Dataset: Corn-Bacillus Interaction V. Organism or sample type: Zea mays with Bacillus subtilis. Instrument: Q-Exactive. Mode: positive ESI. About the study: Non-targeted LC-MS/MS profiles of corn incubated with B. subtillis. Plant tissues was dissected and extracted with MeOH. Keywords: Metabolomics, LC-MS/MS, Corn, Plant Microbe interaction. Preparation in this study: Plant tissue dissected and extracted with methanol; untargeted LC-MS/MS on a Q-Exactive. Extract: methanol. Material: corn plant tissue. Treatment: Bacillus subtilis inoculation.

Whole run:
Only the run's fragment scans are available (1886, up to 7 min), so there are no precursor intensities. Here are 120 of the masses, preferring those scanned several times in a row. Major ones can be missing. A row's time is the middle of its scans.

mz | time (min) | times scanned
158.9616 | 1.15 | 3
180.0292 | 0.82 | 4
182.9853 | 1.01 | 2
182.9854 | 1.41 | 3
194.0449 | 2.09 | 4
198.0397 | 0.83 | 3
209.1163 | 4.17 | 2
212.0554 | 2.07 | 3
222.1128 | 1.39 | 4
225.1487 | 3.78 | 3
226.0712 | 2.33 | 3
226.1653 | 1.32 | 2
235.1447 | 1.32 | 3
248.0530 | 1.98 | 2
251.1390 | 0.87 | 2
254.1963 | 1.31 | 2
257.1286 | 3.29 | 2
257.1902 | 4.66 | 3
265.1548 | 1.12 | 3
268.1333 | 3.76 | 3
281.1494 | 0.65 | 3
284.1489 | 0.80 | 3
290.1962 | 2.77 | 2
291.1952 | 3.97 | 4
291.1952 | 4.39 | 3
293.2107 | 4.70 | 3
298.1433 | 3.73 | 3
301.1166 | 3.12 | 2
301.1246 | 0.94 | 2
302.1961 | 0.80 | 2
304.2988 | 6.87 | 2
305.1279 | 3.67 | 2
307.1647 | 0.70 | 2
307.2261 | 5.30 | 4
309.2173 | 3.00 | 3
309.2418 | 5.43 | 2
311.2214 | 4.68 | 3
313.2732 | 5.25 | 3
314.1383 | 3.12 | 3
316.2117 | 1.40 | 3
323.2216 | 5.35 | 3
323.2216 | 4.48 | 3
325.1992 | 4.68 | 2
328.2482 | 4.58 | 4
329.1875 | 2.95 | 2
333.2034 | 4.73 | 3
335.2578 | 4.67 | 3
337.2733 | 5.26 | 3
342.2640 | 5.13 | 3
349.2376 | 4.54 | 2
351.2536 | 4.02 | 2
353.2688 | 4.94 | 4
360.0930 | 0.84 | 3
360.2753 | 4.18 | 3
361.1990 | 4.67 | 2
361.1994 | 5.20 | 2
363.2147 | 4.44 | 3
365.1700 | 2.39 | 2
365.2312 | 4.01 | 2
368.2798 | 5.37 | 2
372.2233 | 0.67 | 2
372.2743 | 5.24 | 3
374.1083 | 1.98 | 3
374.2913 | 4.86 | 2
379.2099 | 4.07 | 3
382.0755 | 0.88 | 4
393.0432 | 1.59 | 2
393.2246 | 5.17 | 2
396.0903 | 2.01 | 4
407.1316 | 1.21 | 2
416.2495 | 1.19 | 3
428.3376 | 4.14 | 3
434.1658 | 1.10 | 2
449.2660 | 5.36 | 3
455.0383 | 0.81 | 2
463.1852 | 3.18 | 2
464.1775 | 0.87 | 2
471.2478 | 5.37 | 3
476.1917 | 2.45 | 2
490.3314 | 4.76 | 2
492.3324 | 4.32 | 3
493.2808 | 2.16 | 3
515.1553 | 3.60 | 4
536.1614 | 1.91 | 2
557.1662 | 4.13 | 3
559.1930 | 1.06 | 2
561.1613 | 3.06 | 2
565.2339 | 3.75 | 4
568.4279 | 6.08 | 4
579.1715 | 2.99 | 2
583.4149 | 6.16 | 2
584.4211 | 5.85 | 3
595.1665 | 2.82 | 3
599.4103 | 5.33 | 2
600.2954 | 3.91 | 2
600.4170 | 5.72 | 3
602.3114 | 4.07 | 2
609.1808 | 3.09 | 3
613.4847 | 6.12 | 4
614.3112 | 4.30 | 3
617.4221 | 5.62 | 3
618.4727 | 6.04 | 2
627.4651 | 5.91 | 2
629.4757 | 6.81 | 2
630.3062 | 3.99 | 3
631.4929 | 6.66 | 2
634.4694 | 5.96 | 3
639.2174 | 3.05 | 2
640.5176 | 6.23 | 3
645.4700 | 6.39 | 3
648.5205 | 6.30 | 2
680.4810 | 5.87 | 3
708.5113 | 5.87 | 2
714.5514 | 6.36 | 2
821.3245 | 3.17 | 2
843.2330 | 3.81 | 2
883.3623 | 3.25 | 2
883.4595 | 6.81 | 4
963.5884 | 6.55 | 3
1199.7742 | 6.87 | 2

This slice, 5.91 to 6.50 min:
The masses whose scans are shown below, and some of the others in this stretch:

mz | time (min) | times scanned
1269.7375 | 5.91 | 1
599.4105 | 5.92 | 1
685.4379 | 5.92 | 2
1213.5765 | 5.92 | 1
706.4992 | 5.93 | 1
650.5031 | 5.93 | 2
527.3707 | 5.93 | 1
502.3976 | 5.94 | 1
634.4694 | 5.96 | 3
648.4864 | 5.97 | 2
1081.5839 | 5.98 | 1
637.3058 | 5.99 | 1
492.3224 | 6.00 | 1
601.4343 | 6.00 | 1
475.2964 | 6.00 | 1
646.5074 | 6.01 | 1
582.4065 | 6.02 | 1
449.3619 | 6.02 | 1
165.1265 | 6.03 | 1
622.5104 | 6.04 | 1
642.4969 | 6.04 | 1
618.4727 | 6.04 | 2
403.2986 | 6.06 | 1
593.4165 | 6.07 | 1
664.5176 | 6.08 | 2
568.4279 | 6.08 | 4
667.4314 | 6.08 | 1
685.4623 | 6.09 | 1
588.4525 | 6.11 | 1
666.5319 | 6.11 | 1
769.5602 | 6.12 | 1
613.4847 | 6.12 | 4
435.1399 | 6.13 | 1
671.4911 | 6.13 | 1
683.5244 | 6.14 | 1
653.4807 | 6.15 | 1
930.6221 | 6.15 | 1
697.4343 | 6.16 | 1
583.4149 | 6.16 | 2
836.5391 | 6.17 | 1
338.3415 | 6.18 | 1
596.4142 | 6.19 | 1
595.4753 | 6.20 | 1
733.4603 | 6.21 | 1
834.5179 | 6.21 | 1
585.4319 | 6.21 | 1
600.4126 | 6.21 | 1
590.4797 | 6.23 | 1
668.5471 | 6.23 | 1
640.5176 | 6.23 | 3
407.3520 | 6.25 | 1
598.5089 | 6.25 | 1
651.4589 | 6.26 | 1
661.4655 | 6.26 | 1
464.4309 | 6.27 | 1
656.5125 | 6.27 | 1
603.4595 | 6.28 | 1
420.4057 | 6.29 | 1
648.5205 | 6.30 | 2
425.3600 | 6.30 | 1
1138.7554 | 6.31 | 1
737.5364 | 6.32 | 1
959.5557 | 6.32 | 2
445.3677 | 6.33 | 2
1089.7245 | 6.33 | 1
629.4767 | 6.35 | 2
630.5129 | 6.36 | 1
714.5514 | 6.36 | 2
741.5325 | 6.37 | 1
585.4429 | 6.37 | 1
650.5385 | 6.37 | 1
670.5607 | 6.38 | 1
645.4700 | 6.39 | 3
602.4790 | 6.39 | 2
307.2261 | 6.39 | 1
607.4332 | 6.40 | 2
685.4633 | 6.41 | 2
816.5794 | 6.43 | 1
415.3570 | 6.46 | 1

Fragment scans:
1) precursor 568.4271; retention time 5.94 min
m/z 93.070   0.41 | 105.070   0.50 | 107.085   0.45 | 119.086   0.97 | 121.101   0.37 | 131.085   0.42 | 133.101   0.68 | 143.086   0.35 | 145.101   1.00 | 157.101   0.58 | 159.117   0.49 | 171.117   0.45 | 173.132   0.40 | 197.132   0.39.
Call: By mass alone: 173.132 C13H17+, 171.117 C13H15+, 159.117 C12H15+, 157.101 C12H13+, 145.101 C11H13+, 143.086 C11H11+, 133.101 C10H13+, 131.085 C10H11+, 119.086 C9H11+, 107.085 C8H11+, 105.070 C8H9+, 93.070 C7H9+. Ranked ion formulas (unconfirmed): C36H59NO2P+ 0.12. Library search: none.

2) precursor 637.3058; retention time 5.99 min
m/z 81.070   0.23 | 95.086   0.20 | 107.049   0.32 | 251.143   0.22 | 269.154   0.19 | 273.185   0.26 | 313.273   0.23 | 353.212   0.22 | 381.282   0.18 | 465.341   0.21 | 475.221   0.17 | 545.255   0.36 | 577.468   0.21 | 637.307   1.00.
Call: By mass alone: 107.049 C7H7O+, 95.086 C7H11+, 81.070 C6H9+. No formula scored well. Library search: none.

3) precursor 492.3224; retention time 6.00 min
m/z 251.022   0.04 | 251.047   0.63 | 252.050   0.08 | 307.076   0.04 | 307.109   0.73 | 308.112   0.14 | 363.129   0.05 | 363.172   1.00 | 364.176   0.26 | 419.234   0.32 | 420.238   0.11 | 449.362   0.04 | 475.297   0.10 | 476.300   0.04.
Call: [M+NH4]+ of C28H43O4P; best candidate, uncertain: bis(2,4-ditert-butylphenyl) hydrogen phosphate, CC(C)(C)c1ccc(OP(=O)(O)Oc2ccc(C(C)(C)C)cc2C(C)(C)C)c(C(C)(C)C)c1. Class: Organic phosphoric acids and derivatives.
Peak formulas, by exact mass:
475.297 = C28H44O4P+ (NH3 lost)
419.234 = C24H36O4P+ (C4H11N lost)
363.172 = C20H28O4P+
307.109 = C16H20O4P+
251.047 = C12H12O4P+
Chance of each structure for C28H43O4P [M+NH4]+:
bis(2,4-ditert-butylphenyl) hydrogen phosphate, CC(C)(C)c1ccc(OP(=O)(O)Oc2ccc(C(C)(C)C)cc2C(C)(C)C)c(C(C)(C)C)c1: 0.63
bis(2,6-ditert-butylphenyl) hydrogen phosphate, CC(C)(C)c1cccc(C(C)(C)C)c1OP(=O)(O)Oc1c(C(C)(C)C)cccc1C(C)(C)C: 0.04
bis(3,5-ditert-butylphenyl) hydrogen phosphate, CC(C)(C)c1cc(OP(=O)(O)Oc2cc(C(C)(C)C)cc(C(C)(C)C)c2)cc(C(C)(C)C)c1: 0.03
something else: 0.30

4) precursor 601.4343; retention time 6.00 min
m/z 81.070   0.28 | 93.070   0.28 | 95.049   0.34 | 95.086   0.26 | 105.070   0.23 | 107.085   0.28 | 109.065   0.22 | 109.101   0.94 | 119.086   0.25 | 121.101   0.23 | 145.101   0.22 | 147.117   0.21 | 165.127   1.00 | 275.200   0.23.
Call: By mass alone: 165.127 C11H17O+, 147.117 C11H15+, 145.101 C11H13+, 119.086 C9H11+, 109.101 C8H13+, 109.065 C7H9O+, 107.085 C8H11+, 105.070 C8H9+, 95.086 C7H11+, 95.049 C6H7O+, 93.070 C7H9+, 81.070 C6H9+. No formula scored well. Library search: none.

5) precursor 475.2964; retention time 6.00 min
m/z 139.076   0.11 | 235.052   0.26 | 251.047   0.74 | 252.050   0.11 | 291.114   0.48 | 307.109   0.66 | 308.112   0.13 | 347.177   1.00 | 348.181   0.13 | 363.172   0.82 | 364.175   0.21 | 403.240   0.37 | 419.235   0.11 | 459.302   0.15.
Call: Appears at about the same time as scan 3, and together they fit one molecule, C28H43O4P, as [M+NH4]+ there and [M+H]+ here. That would make the ion C28H44O4P+.
Peak formulas, by exact mass:
419.235 = C24H36O4P+ (C4H8 lost)
403.240 = C24H36O3P+ (C4H8O lost)
363.172 = C20H28O4P+
347.177 = C20H28O3P+
307.109 = C16H20O4P+
291.114 = C16H20O3P+
251.047 = C12H12O4P+
235.052 = C12H12O3P+

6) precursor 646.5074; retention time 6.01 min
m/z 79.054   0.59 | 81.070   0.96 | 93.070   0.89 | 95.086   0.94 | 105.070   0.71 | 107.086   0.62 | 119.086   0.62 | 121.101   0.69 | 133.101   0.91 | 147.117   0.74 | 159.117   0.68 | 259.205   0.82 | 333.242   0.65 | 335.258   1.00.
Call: By mass alone: 159.117 C12H15+, 147.117 C11H15+, 133.101 C10H13+, 119.086 C9H11+, 107.086 C8H11+, 105.070 C8H9+, 95.086 C7H11+, 93.070 C7H9+, 81.070 C6H9+, 79.054 C6H7+. Ranked ion formulas (unconfirmed): C39H68NO6+ 0.10; C36H72NO6S+ 0.08. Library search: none. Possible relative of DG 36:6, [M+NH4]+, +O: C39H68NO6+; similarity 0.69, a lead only.

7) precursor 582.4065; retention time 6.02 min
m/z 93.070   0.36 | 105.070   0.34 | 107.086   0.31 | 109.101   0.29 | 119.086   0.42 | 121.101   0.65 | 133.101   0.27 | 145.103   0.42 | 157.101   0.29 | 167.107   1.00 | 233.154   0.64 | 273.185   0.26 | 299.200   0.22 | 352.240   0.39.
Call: By mass alone: 157.101 C12H13+, 133.101 C10H13+, 119.086 C9H11+, 109.101 C8H13+, 107.086 C8H11+, 105.070 C8H9+, 93.070 C7H9+. No formula scored well. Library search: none.

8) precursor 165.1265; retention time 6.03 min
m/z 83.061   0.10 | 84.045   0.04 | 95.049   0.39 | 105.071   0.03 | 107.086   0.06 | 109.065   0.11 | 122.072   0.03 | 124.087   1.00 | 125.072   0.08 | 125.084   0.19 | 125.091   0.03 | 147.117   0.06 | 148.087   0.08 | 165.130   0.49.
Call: Neutral losses: C4H8 to 109.065. By mass alone: 147.117 C11H15+, 124.087 C6H10N3+, 109.065 C7H9O+, 107.086 C8H11+, 95.049 C6H7O+. No formula scored well. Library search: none.

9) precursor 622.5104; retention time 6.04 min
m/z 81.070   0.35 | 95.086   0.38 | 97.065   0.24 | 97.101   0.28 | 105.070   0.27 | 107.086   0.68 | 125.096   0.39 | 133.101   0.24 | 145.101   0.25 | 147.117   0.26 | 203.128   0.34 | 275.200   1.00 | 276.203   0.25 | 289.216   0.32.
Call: By mass alone: 147.117 C11H15+, 145.101 C11H13+, 133.101 C10H13+, 125.096 C8H13O+, 107.086 C8H11+, 105.070 C8H9+, 97.101 C7H13+, 97.065 C6H9O+, 95.086 C7H11+, 81.070 C6H9+. No formula scored well. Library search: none.

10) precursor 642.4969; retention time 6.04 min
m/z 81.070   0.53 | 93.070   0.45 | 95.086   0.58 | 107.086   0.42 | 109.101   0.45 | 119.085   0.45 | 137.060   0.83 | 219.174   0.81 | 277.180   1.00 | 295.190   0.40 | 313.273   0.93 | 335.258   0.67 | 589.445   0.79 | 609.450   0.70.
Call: By mass alone: 119.085 C9H11+, 109.101 C8H13+, 107.086 C8H11+, 95.086 C7H11+, 93.070 C7H9+, 81.070 C6H9+. Ranked ion formulas (unconfirmed): C36H68NO8+ 0.09. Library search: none.

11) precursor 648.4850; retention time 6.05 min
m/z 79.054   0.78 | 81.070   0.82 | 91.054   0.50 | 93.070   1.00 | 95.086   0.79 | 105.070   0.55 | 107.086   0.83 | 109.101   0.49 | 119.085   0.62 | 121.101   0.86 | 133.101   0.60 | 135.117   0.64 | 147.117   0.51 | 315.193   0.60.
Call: By mass alone: 147.117 C11H15+, 135.117 C10H15+, 133.101 C10H13+, 119.085 C9H11+, 109.101 C8H13+, 107.086 C8H11+, 105.070 C8H9+, 95.086 C7H11+, 93.070 C7H9+, 91.054 C7H7+, 81.070 C6H9+, 79.054 C6H7+. Possible markers: 91.054 (benzyl or tropylium). Ranked ion formulas (unconfirmed): C38H66NO7+ 0.46. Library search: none.

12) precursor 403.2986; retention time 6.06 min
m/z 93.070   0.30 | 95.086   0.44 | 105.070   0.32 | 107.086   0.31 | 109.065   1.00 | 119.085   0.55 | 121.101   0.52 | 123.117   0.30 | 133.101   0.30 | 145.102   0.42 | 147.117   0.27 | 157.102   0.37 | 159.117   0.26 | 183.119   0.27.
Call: By mass alone: 159.117 C12H15+, 157.102 C12H13+, 147.117 C11H15+, 145.102 C11H13+, 133.101 C10H13+, 123.117 C9H15+, 119.085 C9H11+, 109.065 C7H9O+, 107.086 C8H11+, 105.070 C8H9+, 95.086 C7H11+, 93.070 C7H9+. Ranked ion formulas (unconfirmed): C29H39O+ 0.42; C21H43N2O3S+ 0.12. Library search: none.

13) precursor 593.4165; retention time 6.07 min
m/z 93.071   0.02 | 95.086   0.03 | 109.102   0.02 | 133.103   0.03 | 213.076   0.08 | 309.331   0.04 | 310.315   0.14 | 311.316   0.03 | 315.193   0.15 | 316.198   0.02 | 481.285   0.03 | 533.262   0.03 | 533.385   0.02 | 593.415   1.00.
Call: By mass alone: 109.102 C8H13+, 95.086 C7H11+, 93.071 C7H9+. No formula scored well. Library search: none.

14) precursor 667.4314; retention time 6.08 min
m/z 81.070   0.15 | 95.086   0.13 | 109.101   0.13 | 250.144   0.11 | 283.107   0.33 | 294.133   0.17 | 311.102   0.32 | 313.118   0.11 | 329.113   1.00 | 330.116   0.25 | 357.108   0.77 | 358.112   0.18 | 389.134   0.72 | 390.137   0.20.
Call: By mass alone: 109.101 C8H13+, 95.086 C7H11+, 81.070 C6H9+. No formula scored well. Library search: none.

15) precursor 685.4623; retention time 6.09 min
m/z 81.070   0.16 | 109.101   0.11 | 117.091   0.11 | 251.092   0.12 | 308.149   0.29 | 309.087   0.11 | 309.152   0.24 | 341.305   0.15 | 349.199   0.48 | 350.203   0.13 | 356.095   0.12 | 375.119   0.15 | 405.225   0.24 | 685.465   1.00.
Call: Tentative composition C39H66NaO8+. This ion alone may not settle the call.

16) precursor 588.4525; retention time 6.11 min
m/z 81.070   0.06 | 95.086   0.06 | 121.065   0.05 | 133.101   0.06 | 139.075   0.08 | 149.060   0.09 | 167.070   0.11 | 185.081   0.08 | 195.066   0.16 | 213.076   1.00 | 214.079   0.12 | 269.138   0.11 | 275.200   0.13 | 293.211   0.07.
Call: By mass alone: 133.101 C10H13+, 95.086 C7H11+, 81.070 C6H9+. No formula scored well. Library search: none.

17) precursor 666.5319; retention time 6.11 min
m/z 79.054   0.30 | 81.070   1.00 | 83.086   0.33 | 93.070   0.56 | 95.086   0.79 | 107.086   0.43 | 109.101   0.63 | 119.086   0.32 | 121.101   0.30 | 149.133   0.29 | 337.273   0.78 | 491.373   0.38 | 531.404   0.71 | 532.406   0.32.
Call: By mass alone: 149.133 C11H17+, 119.086 C9H11+, 109.101 C8H13+, 107.086 C8H11+, 95.086 C7H11+, 93.070 C7H9+, 83.086 C6H11+, 81.070 C6H9+, 79.054 C6H7+. No formula scored well. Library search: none.

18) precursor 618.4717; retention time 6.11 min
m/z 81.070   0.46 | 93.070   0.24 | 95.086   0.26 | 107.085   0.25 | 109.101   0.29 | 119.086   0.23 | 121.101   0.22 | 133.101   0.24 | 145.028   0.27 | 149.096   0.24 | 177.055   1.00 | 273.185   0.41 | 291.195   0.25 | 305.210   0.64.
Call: By mass alone: 149.096 C10H13O+, 133.101 C10H13+, 119.086 C9H11+, 109.101 C8H13+, 107.085 C8H11+, 95.086 C7H11+, 93.070 C7H9+, 81.070 C6H9+. No formula scored well. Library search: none.

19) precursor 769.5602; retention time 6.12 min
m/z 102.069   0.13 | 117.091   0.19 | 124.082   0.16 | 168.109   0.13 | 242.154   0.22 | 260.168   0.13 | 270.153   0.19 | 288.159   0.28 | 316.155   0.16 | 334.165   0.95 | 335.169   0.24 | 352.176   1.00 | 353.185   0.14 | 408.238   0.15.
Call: By mass alone: 117.091 C6H13O2+. No formula scored well. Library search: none.

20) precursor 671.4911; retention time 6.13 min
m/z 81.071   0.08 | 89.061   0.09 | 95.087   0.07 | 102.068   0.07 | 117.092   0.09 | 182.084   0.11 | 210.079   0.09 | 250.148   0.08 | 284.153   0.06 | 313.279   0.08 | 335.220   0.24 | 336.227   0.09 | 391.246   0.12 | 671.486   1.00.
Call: By mass alone: 81.071 C6H9+. No formula scored well. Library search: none.

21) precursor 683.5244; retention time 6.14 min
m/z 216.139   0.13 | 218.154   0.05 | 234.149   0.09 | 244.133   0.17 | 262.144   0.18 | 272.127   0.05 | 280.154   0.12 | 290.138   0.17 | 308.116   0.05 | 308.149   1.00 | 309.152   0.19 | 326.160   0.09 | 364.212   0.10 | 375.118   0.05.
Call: Tentative composition C38H71N2O8+.
Peak formulas, by exact mass:
364.212 = C20H30NO5+
326.160 = C16H24NO6+
308.149 = C16H22NO5+
290.138 = C16H20NO4+
280.154 = C15H22NO4+
272.127 = C16H18NO3+
262.144 = C15H20NO3+
244.133 = C15H18NO2+
234.149 = C14H20NO2+
218.154 = C14H20NO+
216.139 = C14H18NO+

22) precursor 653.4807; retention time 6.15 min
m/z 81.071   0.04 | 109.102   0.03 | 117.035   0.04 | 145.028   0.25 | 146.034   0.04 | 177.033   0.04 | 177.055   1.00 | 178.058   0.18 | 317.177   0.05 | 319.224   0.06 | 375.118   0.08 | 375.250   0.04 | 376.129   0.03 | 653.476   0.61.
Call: Tentative composition C37H66NO8+. What was isolated is the M+1 isotope of that ion.

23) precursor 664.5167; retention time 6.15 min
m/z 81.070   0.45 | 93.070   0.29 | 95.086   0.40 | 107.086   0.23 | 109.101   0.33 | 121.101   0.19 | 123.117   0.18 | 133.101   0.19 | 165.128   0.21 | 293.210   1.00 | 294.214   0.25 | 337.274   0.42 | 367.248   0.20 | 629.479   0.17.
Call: Tentative composition C39H70NO7+.
Peak formulas, by exact mass:
629.479 = C39H65O6+ (H2O + NH3 lost)
367.248 = C21H35O5+
337.274 = C21H37O3+
293.210 = C18H29O3+
165.128 = C11H17O+
133.101 = C10H13+
123.117 = C9H15+
109.101 = C8H13+
107.086 = C8H11+
95.086 = C7H11+
93.070 = C7H9+
81.070 = C6H9+

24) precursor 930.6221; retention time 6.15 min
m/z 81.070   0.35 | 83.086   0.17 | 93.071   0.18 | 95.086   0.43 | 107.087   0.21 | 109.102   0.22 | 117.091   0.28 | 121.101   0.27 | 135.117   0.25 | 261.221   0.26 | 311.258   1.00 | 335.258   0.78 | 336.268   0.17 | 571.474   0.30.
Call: By mass alone: 135.117 C10H15+, 117.091 C6H13O2+, 95.086 C7H11+, 81.070 C6H9+. No formula scored well. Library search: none.

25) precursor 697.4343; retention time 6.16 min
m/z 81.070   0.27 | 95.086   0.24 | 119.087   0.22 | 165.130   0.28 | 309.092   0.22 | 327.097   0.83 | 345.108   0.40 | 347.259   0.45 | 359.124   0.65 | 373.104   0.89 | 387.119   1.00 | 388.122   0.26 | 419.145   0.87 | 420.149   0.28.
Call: By mass alone: 81.070 C6H9+. No formula scored well. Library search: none.

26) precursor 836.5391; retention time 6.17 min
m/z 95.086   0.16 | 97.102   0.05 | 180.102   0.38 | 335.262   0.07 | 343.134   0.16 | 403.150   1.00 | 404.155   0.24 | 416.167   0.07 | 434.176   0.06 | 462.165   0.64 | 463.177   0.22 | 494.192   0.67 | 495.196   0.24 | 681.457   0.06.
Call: By mass alone: 97.102 C7H13+, 95.086 C7H11+. No formula scored well. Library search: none.

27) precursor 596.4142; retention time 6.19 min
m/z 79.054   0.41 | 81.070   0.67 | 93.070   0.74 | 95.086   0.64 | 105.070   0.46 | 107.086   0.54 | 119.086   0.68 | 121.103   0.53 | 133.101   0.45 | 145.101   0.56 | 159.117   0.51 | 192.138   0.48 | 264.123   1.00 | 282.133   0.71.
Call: By mass alone: 159.117 C12H15+, 145.101 C11H13+, 133.101 C10H13+, 119.086 C9H11+, 107.086 C8H11+, 105.070 C8H9+, 95.086 C7H11+, 93.070 C7H9+, 81.070 C6H9+, 79.054 C6H7+. Ranked ion formulas (unconfirmed): C33H58NO8+ 0.50. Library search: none.

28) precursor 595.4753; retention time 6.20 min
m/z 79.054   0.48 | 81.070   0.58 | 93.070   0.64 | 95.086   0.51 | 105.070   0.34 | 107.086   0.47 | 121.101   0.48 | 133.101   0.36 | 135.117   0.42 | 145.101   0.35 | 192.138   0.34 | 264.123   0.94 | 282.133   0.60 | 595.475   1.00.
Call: Tentative composition C39H63O4+. This ion alone may not settle the call.
Peak formulas, by exact mass:
595.475 = C39H63O4+ precursor
145.101 = C11H13+
135.117 = C10H15+
133.101 = C10H13+
107.086 = C8H11+
105.070 = C8H9+
95.086 = C7H11+
93.070 = C7H9+
81.070 = C6H9+
79.054 = C6H7+

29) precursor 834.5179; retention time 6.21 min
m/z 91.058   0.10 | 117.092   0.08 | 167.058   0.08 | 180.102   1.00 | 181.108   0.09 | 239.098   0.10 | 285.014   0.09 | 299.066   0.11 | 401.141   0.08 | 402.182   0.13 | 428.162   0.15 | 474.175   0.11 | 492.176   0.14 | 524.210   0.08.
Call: No formula scored well. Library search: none.

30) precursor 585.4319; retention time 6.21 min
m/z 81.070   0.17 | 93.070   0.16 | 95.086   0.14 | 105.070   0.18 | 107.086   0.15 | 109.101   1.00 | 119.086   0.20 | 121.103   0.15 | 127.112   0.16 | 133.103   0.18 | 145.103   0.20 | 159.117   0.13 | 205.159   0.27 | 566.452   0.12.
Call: Ion C40H57O3+, likely [M+H]+ of C40H56O3; structure open. Class: Prenol lipids.
Peak formulas, by exact mass:
205.159 = C14H21O+
159.117 = C12H15+
127.112 = C8H15O+
119.086 = C9H11+
109.101 = C8H13+
107.086 = C8H11+
105.070 = C8H9+
95.086 = C7H11+
93.070 = C7H9+
81.070 = C6H9+
Chance of each structure for C40H56O3 [M+H]+:
CC(=O)CCCC(C)(C)C(=O)C=CC(C)=CC=CC(C)=CC=CC=C(C)C=CC=C(C)C=CC12OC1(C)CCCC2(C)C: 0.08
CC(C#CC1=C(C)CC(O)CC1(C)C)=CCCC(C)=CC=CC=C(C)C=CC=C(C)C=CC12OC1(C)CC(O)CC2(C)C: 0.07
capsanthin, CC(C=CC=C(C)C=CC(=O)C1(C)CC(O)CC1(C)C)=CC=CC=C(C)C=CC=C(C)C=CC1=C(C)CC(O)CC1(C)C: 0.05
something else: 0.80

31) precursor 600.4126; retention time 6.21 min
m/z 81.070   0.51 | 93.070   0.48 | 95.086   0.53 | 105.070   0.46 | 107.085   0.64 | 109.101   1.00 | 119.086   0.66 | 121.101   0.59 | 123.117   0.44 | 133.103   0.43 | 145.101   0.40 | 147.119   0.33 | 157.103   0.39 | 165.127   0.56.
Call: By mass alone: 165.127 C11H17O+, 145.101 C11H13+, 123.117 C9H15+, 119.086 C9H11+, 109.101 C8H13+, 107.085 C8H11+, 105.070 C8H9+, 95.086 C7H11+, 93.070 C7H9+, 81.070 C6H9+. No formula scored well. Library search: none.

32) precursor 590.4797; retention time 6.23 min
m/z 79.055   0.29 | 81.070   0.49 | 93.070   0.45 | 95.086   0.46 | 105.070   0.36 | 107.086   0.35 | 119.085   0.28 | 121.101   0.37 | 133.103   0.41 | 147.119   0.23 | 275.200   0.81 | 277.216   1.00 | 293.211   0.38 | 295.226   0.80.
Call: Ion C36H64NO5+, likely [M+NH4]+ of C36H60O5; structure open. A better scan would help confirm this.
Peak formulas, by exact mass:
295.226 = C18H31O3+
293.211 = C18H29O3+
277.216 = C18H29O2+
275.200 = C18H27O2+
119.085 = C9H11+
107.086 = C8H11+
105.070 = C8H9+
95.086 = C7H11+
93.070 = C7H9+
81.070 = C6H9+
79.055 = C6H7+

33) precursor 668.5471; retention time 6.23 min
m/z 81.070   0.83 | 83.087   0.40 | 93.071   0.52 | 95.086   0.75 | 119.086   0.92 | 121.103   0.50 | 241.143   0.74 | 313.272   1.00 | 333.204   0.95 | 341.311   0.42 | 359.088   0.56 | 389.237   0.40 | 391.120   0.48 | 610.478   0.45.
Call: Tentative composition C39H74NO7+.
Peak formulas, by exact mass:
610.478 = C36H66O7+•
313.272 = C19H37O3+
241.143 = C13H21O4+
119.086 = C9H11+
95.086 = C7H11+
93.071 = C7H9+
83.087 = C6H11+
81.070 = C6H9+

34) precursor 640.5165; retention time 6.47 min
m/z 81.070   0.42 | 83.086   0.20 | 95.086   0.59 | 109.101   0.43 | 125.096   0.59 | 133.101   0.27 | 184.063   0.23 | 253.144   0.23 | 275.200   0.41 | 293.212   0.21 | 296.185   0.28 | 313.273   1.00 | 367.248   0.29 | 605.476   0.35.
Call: Tentative composition C37H70NO7+.
Peak formulas, by exact mass:
605.476 = C37H65O6+ (H2O + NH3 lost)
367.248 = C21H35O5+
313.273 = C19H37O3+
296.185 = C16H26NO4+
293.212 = C18H29O3+
275.200 = C18H27O2+
253.144 = C14H21O4+
133.101 = C10H13+
125.096 = C8H13O+
109.101 = C8H13+
95.086 = C7H11+
83.086 = C6H11+
81.070 = C6H9+

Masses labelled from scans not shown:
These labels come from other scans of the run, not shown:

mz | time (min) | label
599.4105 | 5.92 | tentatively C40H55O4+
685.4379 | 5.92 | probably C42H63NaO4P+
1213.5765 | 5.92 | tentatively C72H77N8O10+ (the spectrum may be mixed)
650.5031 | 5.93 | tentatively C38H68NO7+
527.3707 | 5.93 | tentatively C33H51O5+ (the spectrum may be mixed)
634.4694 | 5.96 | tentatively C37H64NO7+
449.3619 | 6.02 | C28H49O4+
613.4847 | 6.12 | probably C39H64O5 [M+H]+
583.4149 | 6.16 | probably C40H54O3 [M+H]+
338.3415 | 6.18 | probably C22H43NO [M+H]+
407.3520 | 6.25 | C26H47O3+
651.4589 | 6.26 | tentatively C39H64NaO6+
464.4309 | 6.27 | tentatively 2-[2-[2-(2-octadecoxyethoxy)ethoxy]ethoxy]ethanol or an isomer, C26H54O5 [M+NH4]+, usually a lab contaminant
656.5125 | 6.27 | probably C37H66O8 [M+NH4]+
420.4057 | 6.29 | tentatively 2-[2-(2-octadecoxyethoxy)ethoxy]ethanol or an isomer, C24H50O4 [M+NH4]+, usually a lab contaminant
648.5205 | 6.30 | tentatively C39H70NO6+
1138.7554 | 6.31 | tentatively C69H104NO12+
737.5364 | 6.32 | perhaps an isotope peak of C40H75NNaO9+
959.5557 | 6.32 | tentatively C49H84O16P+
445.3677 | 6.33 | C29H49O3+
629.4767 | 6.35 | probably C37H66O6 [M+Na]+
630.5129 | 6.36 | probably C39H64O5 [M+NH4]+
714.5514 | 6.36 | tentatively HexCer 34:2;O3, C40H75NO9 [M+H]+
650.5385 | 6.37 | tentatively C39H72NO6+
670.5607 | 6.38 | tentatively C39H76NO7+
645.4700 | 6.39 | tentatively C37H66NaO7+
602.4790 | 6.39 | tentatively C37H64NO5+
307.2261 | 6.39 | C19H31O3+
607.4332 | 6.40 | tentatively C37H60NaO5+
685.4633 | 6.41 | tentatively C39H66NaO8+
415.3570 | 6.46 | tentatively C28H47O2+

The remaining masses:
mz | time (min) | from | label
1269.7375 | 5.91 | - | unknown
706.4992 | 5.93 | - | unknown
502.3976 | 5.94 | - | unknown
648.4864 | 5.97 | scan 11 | unknown
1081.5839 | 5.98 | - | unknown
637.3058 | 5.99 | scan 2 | unknown
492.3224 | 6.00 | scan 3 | tentatively bis(2,4-ditert-butylphenyl) hydrogen phosphate, C28H43O4P [M+NH4]+, usually a lab contaminant
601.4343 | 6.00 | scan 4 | unknown
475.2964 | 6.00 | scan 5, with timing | probably [M+H]+ of the molecule that gives 492.3224 (C28H43O4P), usually a lab contaminant
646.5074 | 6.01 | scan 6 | unknown
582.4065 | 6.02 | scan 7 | unknown
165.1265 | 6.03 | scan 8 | unknown
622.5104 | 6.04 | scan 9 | unknown
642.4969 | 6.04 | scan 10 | unknown
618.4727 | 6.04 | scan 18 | unknown
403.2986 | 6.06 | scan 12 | unknown
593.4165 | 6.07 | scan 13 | unknown
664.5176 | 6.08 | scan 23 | tentatively C39H70NO7+
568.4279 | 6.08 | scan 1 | unknown
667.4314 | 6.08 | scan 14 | unknown
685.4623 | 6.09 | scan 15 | tentatively C39H66NaO8+
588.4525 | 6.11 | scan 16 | unknown
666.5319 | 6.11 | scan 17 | unknown
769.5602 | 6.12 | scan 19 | unknown
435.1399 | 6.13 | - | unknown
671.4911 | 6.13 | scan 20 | unknown
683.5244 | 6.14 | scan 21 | tentatively C38H71N2O8+
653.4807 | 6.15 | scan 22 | perhaps an isotope peak of C37H66NO8+
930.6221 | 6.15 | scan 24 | unknown
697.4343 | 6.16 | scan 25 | unknown
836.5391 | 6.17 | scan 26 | unknown
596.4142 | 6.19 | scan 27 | unknown
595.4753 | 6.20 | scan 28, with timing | probably [M+H-H2O]+ of the molecule that gives 613.4847 (C39H64O5)
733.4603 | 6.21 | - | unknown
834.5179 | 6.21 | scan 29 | unknown
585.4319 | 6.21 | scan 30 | probably C40H56O3 [M+H]+
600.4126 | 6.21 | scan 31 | unknown
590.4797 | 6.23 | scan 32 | probably C36H60O5 [M+NH4]+
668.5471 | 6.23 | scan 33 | tentatively C39H74NO7+
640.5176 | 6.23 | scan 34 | tentatively C37H70NO7+
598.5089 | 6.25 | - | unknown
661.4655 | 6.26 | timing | probably [M+Na]+ of the molecule that gives 656.5125 (C37H66O8)
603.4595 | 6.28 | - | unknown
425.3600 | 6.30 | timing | probably [M+Na]+ of the molecule that gives 420.4057 (tentatively 2-[2-(2-octadecoxyethoxy)ethoxy]ethanol or an isomer), usually a lab contaminant
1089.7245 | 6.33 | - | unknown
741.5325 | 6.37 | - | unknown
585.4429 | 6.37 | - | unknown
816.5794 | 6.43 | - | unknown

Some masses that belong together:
- At 6.00 min, 2 masses probably come from one molecule, tentatively bis(2,4-ditert-butylphenyl) hydrogen phosphate (C28H43O4P), usually a lab contaminant: 492.3224 [M+NH4]+ and 475.2964 [M+H]+.
- At 6.12 min, 2 masses probably come from one molecule, C39H64O5: 613.4847 [M+H]+ and 595.4753 [M+H-H2O]+.
- At 6.27 min, 2 masses probably come from one molecule, C37H66O8: 656.5125 [M+NH4]+ and 661.4655 [M+Na]+.
- At 6.29 min, 2 masses probably come from one molecule, tentatively 2-[2-(2-octadecoxyethoxy)ethoxy]ethanol or an isomer (C24H50O4), usually a lab contaminant: 420.4057 [M+NH4]+ and 425.3600 [M+Na]+.